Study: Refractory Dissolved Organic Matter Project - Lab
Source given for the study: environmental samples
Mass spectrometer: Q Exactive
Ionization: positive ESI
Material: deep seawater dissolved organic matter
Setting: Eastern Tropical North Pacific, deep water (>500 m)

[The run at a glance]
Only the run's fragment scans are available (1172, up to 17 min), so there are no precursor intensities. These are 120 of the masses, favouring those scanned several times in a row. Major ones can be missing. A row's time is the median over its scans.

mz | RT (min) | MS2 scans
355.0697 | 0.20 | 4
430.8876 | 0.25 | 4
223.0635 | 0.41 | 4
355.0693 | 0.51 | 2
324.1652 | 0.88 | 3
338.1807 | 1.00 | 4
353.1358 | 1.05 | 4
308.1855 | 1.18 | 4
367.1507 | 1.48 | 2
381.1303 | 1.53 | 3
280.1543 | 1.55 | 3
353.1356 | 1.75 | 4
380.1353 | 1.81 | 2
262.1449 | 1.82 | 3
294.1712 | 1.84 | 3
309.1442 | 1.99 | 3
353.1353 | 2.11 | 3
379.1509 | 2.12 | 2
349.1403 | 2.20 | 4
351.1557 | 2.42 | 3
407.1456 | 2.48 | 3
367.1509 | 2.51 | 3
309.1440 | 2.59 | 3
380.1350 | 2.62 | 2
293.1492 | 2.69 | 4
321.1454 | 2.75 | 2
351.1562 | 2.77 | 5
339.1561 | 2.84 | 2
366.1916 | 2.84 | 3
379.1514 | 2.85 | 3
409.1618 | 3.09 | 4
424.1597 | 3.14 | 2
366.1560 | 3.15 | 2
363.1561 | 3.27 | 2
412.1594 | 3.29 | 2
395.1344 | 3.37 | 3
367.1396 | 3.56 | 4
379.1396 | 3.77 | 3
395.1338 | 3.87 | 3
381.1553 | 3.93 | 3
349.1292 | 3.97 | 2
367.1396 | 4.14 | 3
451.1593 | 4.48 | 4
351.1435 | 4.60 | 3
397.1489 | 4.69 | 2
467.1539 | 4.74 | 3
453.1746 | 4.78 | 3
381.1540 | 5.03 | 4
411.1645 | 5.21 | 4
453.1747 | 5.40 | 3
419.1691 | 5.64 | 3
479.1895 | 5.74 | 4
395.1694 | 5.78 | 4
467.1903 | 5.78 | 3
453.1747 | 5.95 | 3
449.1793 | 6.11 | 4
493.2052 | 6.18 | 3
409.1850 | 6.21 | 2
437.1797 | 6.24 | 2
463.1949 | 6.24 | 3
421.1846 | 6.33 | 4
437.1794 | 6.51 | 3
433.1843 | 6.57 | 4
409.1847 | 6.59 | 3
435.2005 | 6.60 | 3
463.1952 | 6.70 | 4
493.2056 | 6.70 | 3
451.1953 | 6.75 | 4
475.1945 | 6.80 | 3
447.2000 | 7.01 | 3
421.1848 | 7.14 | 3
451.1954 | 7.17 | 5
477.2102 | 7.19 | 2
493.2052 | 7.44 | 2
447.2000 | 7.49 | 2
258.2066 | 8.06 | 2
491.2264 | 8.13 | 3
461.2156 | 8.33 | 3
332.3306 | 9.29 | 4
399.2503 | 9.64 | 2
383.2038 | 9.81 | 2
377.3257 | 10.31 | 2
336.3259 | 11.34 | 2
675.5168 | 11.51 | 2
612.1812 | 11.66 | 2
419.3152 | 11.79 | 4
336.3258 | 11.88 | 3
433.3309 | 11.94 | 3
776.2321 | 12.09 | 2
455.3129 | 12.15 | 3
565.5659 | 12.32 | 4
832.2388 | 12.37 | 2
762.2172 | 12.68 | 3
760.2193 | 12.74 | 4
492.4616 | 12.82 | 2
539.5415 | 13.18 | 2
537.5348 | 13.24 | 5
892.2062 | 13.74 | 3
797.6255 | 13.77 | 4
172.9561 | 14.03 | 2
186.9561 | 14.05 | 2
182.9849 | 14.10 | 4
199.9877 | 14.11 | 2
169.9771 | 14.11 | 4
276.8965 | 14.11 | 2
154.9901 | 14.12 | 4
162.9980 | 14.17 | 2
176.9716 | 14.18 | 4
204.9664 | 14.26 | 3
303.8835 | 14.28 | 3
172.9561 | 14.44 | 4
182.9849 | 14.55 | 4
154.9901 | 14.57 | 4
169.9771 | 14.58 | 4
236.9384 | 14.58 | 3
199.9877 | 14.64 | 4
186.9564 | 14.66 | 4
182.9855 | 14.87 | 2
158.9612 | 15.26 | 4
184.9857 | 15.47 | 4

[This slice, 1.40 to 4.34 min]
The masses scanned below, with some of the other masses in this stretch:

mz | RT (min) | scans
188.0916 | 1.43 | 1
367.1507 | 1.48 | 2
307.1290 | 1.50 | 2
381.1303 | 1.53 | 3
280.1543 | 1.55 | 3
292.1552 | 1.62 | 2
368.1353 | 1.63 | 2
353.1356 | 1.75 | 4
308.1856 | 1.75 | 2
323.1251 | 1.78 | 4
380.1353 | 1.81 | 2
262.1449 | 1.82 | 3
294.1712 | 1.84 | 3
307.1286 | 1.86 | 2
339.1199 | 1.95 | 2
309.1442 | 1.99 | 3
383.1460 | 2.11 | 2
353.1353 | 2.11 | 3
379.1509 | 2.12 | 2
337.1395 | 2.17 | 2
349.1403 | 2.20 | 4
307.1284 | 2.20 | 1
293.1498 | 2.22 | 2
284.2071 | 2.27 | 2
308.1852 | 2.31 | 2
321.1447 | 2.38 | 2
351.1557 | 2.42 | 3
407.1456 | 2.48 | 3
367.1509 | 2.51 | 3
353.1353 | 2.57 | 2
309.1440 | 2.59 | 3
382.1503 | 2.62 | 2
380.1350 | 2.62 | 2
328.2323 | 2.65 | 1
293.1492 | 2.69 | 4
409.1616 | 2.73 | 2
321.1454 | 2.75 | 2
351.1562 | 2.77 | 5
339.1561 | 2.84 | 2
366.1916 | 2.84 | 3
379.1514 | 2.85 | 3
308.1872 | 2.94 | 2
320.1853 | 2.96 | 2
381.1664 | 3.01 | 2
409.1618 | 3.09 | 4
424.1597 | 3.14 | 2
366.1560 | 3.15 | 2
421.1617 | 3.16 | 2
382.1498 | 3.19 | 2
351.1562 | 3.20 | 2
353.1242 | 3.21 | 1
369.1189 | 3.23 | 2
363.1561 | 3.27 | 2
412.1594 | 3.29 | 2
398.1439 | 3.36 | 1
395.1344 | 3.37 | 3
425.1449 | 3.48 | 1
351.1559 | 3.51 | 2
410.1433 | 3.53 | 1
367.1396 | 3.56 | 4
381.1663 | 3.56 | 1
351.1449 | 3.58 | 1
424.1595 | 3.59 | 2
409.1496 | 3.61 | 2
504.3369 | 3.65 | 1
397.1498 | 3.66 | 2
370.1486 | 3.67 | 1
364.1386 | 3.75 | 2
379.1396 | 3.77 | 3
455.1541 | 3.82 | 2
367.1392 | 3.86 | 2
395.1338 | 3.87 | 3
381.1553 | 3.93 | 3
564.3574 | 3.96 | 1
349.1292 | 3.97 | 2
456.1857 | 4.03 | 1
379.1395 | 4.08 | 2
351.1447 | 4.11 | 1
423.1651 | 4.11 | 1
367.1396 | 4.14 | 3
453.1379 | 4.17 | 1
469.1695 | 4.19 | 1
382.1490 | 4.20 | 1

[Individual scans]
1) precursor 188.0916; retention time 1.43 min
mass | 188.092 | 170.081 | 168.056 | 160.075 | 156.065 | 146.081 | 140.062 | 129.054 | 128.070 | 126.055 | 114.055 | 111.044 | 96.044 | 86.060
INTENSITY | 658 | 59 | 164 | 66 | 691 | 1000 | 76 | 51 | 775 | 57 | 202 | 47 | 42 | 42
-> Ion formula C8H14NO4+; adduct and structure open.
Peak assignments: 86.060 C4H8NO+ (loss of C4H6O3); 96.044 C5H6NO+ (loss of C3H8O3); 111.044 C6H7O2+ (loss of C2H7NO2); 114.055 C5H8NO2+ (loss of C3H6O2); 126.055 C6H8NO2+ (loss of C2H6O2); 128.070 C6H10NO2+ (loss of C2H4O2); 129.054 C6H9O3+ (loss of C2H5NO); 146.081 C6H12NO3+ (loss of C2H2O); 156.065 C7H10NO3+ (loss of CH4O); 170.081 C8H12NO3+ (loss of H2O); 188.092 precursor

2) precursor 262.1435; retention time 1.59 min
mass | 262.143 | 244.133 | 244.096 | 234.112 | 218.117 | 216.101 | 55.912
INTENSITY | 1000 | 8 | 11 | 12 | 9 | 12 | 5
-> Ion formula C15H20NO3+; adduct and structure open.
Peak assignments: 216.101 C13H14NO2+ (loss of C2H6O); 218.117 C13H16NO2+ (loss of C2H4O); 234.112 C13H16NO3+ (loss of C2H4); 244.133 C15H18NO2+ (loss of H2O); 262.143 precursor

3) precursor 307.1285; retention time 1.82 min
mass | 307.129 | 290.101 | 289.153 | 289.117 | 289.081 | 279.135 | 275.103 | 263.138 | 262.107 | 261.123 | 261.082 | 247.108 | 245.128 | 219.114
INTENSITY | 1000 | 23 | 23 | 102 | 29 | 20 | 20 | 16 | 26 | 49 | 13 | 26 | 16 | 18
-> Ion formula C15H19N2O5+; adduct and structure open.
Peak assignments: 245.128 C14H17N2O2+ (loss of CH2O3); 261.123 C14H17N2O3+ (loss of CH2O2); 262.107 C14H16NO4+ (loss of CH3NO); 263.138 C14H19N2O3+ (loss of CO2); 289.117 C15H17N2O4+ (loss of H2O); 290.101 C15H16NO5+ (loss of NH3); 307.129 precursor

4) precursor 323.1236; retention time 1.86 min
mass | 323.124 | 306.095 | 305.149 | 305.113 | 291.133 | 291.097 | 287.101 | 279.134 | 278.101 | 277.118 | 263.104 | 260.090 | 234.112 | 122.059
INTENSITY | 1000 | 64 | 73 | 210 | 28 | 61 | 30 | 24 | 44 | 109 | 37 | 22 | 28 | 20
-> Ion formula C15H19N2O6+; adduct and structure open.
Peak assignments: 122.059 C7H8NO+; 234.112 C13H16NO3+ (loss of C2H3NO3); 260.090 C14H14NO4+ (loss of CH5NO2); 277.118 C14H17N2O4+ (loss of CH2O2); 278.101 C14H16NO5+ (loss of CH3NO); 279.134 C14H19N2O4+ (loss of CO2); 287.101 C15H15N2O4+ (loss of 2 H2O); 291.097 C14H15N2O5+ (loss of CH4O); 305.113 C15H17N2O5+ (loss of H2O); 306.095 C15H16NO6+ (loss of NH3); 323.124 precursor

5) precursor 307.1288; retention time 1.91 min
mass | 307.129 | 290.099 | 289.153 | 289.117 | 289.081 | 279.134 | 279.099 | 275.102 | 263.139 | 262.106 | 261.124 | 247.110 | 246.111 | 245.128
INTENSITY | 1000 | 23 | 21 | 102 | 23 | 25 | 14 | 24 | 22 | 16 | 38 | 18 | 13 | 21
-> Ion formula C15H19N2O5+; adduct and structure open.
Peak assignments: 245.128 C14H17N2O2+ (loss of CH2O3); 246.111 C14H16NO3+ (loss of CH3NO2); 262.106 C14H16NO4+ (loss of CH3NO); 263.139 C14H19N2O3+ (loss of CO2); 275.102 C14H15N2O4+ (loss of CH4O); 279.134 C14H19N2O4+ (loss of CO); 289.117 C15H17N2O4+ (loss of H2O); 307.129 precursor

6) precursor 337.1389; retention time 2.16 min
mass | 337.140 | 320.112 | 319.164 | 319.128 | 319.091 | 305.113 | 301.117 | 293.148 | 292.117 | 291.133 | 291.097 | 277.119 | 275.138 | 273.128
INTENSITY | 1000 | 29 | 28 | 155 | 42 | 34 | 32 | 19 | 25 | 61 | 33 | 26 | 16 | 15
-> Tentative composition C16H21N2O6+.
Peak assignments: 275.138 C15H19N2O3+ (loss of CH2O3); 291.097 C14H15N2O5+ (loss of C2H6O); 291.133 C15H19N2O4+ (loss of CH2O2); 292.117 C15H18NO5+ (loss of CH3NO); 293.148 C15H21N2O4+ (loss of CO2); 301.117 C16H17N2O4+ (loss of 2 H2O); 305.113 C15H17N2O5+ (loss of CH4O); 319.128 C16H19N2O5+ (loss of H2O); 320.112 C16H18NO6+ (loss of NH3); 337.140 precursor

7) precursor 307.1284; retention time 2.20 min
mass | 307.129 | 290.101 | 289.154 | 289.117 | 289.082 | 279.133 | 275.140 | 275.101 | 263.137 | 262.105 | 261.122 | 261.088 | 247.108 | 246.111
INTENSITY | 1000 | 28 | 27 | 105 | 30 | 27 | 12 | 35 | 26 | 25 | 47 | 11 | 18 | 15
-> Ion formula C15H19N2O5+; adduct and structure open.
Peak assignments: 246.111 C14H16NO3+ (loss of CH3NO2); 261.122 C14H17N2O3+ (loss of CH2O2); 262.105 C14H16NO4+ (loss of CH3NO); 263.137 C14H19N2O3+ (loss of CO2); 275.101 C14H15N2O4+ (loss of CH4O); 279.133 C14H19N2O4+ (loss of CO); 289.117 C15H17N2O4+ (loss of H2O); 290.101 C15H16NO5+ (loss of NH3); 307.129 precursor

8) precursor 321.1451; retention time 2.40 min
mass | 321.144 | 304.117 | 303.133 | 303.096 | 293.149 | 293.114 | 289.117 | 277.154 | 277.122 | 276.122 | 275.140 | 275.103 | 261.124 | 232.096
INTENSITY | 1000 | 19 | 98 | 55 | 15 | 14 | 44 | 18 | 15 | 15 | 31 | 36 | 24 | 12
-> Ion formula C16H21N2O5+; adduct and structure open.
Peak assignments: 232.096 C13H14NO3+ (loss of C3H7NO2); 276.122 C15H18NO4+ (loss of CH3NO); 277.154 C15H21N2O3+ (loss of CO2); 289.117 C15H17N2O4+ (loss of CH4O); 293.149 C15H21N2O4+ (loss of CO); 303.133 C16H19N2O4+ (loss of H2O); 304.117 C16H18NO5+ (loss of NH3); 321.144 precursor

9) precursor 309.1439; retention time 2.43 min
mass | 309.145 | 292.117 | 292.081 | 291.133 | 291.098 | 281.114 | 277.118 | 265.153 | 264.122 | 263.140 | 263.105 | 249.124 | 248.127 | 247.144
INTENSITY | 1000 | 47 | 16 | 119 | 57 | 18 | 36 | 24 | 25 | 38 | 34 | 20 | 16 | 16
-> Ion formula C15H21N2O5+; adduct and structure open.
Peak assignments: 247.144 C14H19N2O2+ (loss of CH2O3); 248.127 C14H18NO3+ (loss of CH3NO2); 264.122 C14H18NO4+ (loss of CH3NO); 265.153 C14H21N2O3+ (loss of CO2); 277.118 C14H17N2O4+ (loss of CH4O); 291.133 C15H19N2O4+ (loss of H2O); 292.117 C15H18NO5+ (loss of NH3); 309.145 precursor

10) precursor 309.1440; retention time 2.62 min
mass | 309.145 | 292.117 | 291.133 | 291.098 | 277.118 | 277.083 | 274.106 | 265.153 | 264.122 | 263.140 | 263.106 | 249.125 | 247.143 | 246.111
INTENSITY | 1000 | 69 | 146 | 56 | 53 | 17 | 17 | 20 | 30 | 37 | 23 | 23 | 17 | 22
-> Ion formula C15H21N2O5+; adduct and structure open.
Peak assignments: 246.111 C14H16NO3+ (loss of CH5NO2); 247.143 C14H19N2O2+ (loss of CH2O3); 264.122 C14H18NO4+ (loss of CH3NO); 265.153 C14H21N2O3+ (loss of CO2); 274.106 C15H16NO4+ (loss of H2O + NH3); 277.118 C14H17N2O4+ (loss of CH4O); 291.133 C15H19N2O4+ (loss of H2O); 292.117 C15H18NO5+ (loss of NH3); 309.145 precursor

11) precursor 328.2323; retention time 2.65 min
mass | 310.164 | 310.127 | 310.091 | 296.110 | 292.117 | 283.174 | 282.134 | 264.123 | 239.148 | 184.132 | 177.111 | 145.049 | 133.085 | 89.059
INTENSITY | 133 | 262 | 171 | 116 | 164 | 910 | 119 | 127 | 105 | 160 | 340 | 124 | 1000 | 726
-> Likely formula C14H30O7 ([M+NH4]+, ion C14H34NO7+). Class: Organooxygen compounds.
Peak assignments: 89.059 C4H9O2+; 133.085 C6H13O3+; 145.049 C6H9O4+; 177.111 C8H17O4+; 239.148 C10H23O6+ (loss of C4H11NO); 283.174 C12H27O7+ (loss of C2H7N)

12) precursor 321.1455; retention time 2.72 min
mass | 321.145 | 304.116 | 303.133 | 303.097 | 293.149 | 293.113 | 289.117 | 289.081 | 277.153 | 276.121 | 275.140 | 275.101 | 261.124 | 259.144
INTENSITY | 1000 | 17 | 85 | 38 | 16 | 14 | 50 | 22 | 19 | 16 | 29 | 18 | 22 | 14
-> Ion formula C16H21N2O5+; adduct and structure open.
Peak assignments: 275.101 C14H15N2O4+ (loss of C2H6O); 276.121 C15H18NO4+ (loss of CH3NO); 277.153 C15H21N2O3+ (loss of CO2); 289.117 C15H17N2O4+ (loss of CH4O); 293.113 C14H17N2O5+ (loss of C2H4); 293.149 C15H21N2O4+ (loss of CO); 303.133 C16H19N2O4+ (loss of H2O); 304.116 C16H18NO5+ (loss of NH3); 321.145 precursor

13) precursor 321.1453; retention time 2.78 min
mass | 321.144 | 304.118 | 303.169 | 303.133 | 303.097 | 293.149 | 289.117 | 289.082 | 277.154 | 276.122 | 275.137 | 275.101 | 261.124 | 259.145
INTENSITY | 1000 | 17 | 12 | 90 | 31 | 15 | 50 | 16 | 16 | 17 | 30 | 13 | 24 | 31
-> Ion formula C16H21N2O5+; adduct and structure open.
Peak assignments: 275.101 C14H15N2O4+ (loss of C2H6O); 275.137 C15H19N2O3+ (loss of CH2O2); 276.122 C15H18NO4+ (loss of CH3NO); 277.154 C15H21N2O3+ (loss of CO2); 289.117 C15H17N2O4+ (loss of CH4O); 293.149 C15H21N2O4+ (loss of CO); 303.133 C16H19N2O4+ (loss of H2O); 304.118 C16H18NO5+ (loss of NH3); 321.144 precursor

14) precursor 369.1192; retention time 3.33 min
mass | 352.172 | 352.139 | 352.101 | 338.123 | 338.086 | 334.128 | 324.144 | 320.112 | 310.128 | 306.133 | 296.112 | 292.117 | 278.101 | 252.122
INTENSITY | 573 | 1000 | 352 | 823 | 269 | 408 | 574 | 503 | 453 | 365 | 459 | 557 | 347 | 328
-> Tentative composition C17H21O9+. A better scan would help confirm this.

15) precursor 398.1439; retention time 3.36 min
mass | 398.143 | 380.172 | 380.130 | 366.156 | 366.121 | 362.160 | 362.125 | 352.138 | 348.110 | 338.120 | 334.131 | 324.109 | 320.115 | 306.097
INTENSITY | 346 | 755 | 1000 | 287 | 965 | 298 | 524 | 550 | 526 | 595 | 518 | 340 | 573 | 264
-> Precursor loses CH2O2 to 352.138.

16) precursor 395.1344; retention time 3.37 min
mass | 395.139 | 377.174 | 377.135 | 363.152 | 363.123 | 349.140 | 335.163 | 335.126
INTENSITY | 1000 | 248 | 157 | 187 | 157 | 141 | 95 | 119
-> Tentative composition C19H23O9+. A better scan would help confirm this.

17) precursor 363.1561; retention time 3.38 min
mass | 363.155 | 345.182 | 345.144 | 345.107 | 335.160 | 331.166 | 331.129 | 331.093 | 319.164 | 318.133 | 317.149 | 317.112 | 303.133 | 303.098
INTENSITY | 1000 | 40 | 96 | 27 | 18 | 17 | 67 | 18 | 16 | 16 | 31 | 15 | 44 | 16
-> Likely formula C19H18N6O2 ([M+H]+, ion C19H19N6O2+). A better scan would help confirm this.
Peak assignments: 303.098 C16H11N6O+ (loss of C3H8O); 317.112 C17H13N6O+ (loss of C2H6O); 317.149 C18H17N6+ (loss of CH2O2); 318.133 C18H16N5O+ (loss of CH3NO); 319.164 C18H19N6+ (loss of CO2); 331.129 C18H15N6O+ (loss of CH4O); 335.160 C18H19N6O+ (loss of CO); 345.144 C19H17N6O+ (loss of H2O); 363.155 precursor

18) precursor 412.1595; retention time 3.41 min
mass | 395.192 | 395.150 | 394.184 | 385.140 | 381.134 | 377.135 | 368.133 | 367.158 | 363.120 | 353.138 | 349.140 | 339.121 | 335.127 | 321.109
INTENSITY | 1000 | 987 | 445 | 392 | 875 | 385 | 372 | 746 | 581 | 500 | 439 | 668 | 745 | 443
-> Tentative composition C19H26NO9+. A better scan would help confirm this.

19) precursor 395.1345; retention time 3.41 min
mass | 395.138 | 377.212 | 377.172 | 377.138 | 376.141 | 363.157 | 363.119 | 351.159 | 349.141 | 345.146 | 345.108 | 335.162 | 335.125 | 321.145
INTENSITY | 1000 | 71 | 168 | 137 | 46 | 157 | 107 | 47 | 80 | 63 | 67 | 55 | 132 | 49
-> Tentative composition C19H23O9+. A better scan would help confirm this.

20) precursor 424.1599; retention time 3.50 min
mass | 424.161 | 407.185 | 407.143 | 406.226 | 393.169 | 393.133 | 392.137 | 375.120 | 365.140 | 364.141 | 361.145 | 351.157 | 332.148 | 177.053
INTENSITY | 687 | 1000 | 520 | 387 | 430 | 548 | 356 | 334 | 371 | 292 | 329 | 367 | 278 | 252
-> No annotation.

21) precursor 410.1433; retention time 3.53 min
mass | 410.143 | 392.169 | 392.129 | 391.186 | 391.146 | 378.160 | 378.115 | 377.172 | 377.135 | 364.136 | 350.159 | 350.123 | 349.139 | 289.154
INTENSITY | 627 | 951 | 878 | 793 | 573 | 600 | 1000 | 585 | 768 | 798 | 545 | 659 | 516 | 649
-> Precursor loses C2H4O2 to 350.123.

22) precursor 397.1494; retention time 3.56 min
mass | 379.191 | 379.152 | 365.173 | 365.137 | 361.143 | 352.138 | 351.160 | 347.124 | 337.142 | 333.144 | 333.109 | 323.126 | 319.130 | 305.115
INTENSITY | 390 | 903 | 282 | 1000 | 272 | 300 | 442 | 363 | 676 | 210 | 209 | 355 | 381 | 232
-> Reads as metal adduct ion.

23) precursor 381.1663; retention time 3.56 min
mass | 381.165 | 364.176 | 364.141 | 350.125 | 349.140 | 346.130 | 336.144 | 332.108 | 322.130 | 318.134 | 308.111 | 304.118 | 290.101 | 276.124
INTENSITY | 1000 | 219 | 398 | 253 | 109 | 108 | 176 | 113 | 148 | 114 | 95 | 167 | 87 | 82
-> Precursor loses CH4O to 349.140, H2O + NH3 to 346.130, CH3NO to 336.144.

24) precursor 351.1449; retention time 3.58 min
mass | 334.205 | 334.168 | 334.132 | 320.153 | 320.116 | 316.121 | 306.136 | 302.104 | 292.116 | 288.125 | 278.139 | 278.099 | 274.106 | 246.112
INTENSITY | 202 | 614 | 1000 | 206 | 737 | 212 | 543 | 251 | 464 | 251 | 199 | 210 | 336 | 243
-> Tentative composition C18H23O7+. A better scan would help confirm this.

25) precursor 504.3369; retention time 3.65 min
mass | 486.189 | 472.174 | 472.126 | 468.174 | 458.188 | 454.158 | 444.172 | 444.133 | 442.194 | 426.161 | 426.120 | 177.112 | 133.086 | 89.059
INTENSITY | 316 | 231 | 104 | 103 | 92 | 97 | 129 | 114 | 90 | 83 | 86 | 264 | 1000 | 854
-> Tentative composition C22H50NO11+.
Peak assignments: 89.059 C4H9O2+; 133.086 C6H13O3+; 177.112 C8H17O4+
Chance of each structure for C22H46O11 [M+NH4]+: 0.15 OCCOCCOCCOCCOCCCCOCCOCCOCCOCCOCCO; 0.85 none of these

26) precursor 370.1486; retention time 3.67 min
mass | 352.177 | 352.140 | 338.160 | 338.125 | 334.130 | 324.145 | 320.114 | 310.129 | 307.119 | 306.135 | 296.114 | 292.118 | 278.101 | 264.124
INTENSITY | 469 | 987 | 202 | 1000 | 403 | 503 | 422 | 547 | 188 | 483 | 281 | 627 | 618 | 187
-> Tentative composition C17H24NO8+. Another ion of the same compound would help confirm this.

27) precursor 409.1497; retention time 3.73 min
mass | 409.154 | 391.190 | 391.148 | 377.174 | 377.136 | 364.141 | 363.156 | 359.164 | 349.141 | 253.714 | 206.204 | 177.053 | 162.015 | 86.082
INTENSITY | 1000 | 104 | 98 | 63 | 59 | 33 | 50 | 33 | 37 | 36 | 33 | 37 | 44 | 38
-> Ion formula C20H25O9+; adduct and structure open. A better scan would help confirm this.

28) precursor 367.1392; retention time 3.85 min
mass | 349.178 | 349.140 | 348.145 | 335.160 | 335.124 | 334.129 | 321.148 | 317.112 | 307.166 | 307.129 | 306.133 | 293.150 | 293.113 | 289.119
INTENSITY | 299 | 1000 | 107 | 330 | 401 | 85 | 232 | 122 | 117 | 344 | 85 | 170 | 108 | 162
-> Reads as metal adduct ion.

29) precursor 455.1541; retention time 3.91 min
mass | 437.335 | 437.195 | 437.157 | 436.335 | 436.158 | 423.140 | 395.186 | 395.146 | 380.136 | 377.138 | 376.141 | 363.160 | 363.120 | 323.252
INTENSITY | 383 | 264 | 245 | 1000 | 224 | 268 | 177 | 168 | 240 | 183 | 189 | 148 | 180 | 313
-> Tentative composition C21H27O11+. Another ion of the same compound would help confirm this.

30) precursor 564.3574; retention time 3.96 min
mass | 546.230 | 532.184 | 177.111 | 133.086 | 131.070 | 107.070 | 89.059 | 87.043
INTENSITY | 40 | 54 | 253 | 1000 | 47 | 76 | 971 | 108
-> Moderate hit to dodecaethylene glycol, OCCOCCOCCOCCOCCOCCOCCOCCOCCOCCOCCOCCO; C24H50O13 as [M+NH4]+. The formula is firmer than the structure. Class: Organooxygen compounds.
Peak assignments: 87.043 C4H7O2+; 89.059 C4H9O2+; 131.070 C6H11O3+; 133.086 C6H13O3+; 177.111 C8H17O4+

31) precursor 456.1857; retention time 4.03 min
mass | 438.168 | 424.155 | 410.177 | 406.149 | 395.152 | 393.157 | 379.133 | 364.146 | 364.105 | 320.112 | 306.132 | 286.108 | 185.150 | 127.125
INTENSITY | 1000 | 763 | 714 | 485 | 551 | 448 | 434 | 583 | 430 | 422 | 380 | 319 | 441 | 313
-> No annotation.

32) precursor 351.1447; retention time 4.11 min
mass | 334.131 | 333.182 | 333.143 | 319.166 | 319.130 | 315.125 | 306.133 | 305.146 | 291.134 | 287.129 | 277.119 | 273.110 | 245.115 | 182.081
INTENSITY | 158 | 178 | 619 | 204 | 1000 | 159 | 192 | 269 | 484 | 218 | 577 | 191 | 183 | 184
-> Tentative composition C18H23O7+. A better scan would help confirm this.

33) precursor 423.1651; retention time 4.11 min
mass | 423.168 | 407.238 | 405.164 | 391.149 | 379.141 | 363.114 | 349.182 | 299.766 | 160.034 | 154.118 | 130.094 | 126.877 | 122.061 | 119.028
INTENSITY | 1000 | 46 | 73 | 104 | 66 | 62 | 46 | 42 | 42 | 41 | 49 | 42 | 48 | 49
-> Tentative composition C21H27O9+. A better scan would help confirm this.

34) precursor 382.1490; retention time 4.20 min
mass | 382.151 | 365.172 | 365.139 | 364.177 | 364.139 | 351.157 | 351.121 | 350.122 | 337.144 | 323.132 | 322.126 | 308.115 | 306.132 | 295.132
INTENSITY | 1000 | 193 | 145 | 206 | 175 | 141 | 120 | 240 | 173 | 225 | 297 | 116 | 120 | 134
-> Tentative composition C18H24NO8+.

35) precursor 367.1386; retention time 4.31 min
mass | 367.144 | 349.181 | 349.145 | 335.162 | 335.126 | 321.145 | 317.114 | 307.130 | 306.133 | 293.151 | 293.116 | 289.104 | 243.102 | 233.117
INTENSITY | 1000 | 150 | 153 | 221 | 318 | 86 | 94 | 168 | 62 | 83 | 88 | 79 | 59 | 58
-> Ion formula C18H23O8+; adduct and structure open. A better scan would help confirm this.

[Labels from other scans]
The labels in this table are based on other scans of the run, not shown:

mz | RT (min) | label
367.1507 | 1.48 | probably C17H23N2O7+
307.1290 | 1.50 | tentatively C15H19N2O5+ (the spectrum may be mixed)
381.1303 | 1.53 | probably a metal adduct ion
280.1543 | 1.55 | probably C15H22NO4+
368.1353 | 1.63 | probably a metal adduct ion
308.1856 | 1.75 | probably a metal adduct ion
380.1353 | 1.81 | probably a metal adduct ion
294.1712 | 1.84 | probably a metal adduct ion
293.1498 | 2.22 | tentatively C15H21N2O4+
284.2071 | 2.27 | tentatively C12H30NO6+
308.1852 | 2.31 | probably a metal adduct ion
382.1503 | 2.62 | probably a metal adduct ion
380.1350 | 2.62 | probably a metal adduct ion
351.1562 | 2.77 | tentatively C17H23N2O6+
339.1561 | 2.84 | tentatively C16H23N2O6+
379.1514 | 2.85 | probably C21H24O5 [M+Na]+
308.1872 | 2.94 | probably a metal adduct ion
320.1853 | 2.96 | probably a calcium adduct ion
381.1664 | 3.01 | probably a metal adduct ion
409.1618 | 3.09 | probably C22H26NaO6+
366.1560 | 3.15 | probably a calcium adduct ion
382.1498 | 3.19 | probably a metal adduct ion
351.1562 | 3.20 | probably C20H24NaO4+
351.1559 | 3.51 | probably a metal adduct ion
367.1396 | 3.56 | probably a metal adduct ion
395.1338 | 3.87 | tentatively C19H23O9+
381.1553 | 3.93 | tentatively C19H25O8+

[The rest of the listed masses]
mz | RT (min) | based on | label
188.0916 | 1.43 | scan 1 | C8H14NO4+
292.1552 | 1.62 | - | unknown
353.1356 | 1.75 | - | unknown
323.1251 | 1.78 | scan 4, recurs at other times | C15H19N2O6+ (perhaps background, or a peak's tail)
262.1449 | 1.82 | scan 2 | C15H20NO3+
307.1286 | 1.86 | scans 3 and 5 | C15H19N2O5+
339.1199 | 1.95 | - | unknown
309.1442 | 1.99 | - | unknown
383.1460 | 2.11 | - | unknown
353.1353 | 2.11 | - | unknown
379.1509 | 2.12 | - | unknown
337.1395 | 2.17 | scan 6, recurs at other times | tentatively C16H21N2O6+ (perhaps background, or a peak's tail)
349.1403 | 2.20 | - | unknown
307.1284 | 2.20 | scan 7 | C15H19N2O5+
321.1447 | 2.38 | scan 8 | C16H21N2O5+
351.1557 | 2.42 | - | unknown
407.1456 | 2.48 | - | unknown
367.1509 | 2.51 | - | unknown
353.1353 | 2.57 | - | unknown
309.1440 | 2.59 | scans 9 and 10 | C15H21N2O5+
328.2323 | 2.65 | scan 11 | probably C14H30O7 [M+NH4]+
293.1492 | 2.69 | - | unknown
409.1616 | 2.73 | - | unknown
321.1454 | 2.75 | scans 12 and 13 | C16H21N2O5+
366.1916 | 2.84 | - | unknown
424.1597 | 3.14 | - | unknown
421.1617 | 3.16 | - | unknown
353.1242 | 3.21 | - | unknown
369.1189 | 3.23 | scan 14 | tentatively C17H21O9+
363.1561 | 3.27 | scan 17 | probably C19H18N6O2 [M+H]+
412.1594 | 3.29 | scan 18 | tentatively C19H26NO9+
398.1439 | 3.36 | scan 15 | unknown
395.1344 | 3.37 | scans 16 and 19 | tentatively C19H23O9+
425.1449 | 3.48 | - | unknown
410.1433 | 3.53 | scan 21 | unknown
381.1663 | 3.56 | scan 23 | unknown
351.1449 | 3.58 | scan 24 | tentatively C18H23O7+
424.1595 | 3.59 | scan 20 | unknown
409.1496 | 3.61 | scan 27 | probably C20H25O9+
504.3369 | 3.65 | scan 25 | tentatively C22H50NO11+
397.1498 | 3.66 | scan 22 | probably a metal adduct ion
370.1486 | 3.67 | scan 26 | tentatively C17H24NO8+
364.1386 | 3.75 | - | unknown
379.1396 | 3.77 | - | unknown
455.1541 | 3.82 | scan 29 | tentatively C21H27O11+
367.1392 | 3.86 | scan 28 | probably a metal adduct ion
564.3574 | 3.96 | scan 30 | tentatively dodecaethylene glycol or an isomer, C24H50O13 [M+NH4]+, usually a lab contaminant
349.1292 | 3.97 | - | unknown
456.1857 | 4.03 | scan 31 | unknown
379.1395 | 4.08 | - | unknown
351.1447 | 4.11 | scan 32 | tentatively C18H23O7+
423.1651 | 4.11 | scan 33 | tentatively C21H27O9+
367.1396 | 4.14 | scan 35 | probably C18H23O8+
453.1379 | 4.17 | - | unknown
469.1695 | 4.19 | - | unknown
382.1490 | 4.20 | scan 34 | tentatively C18H24NO8+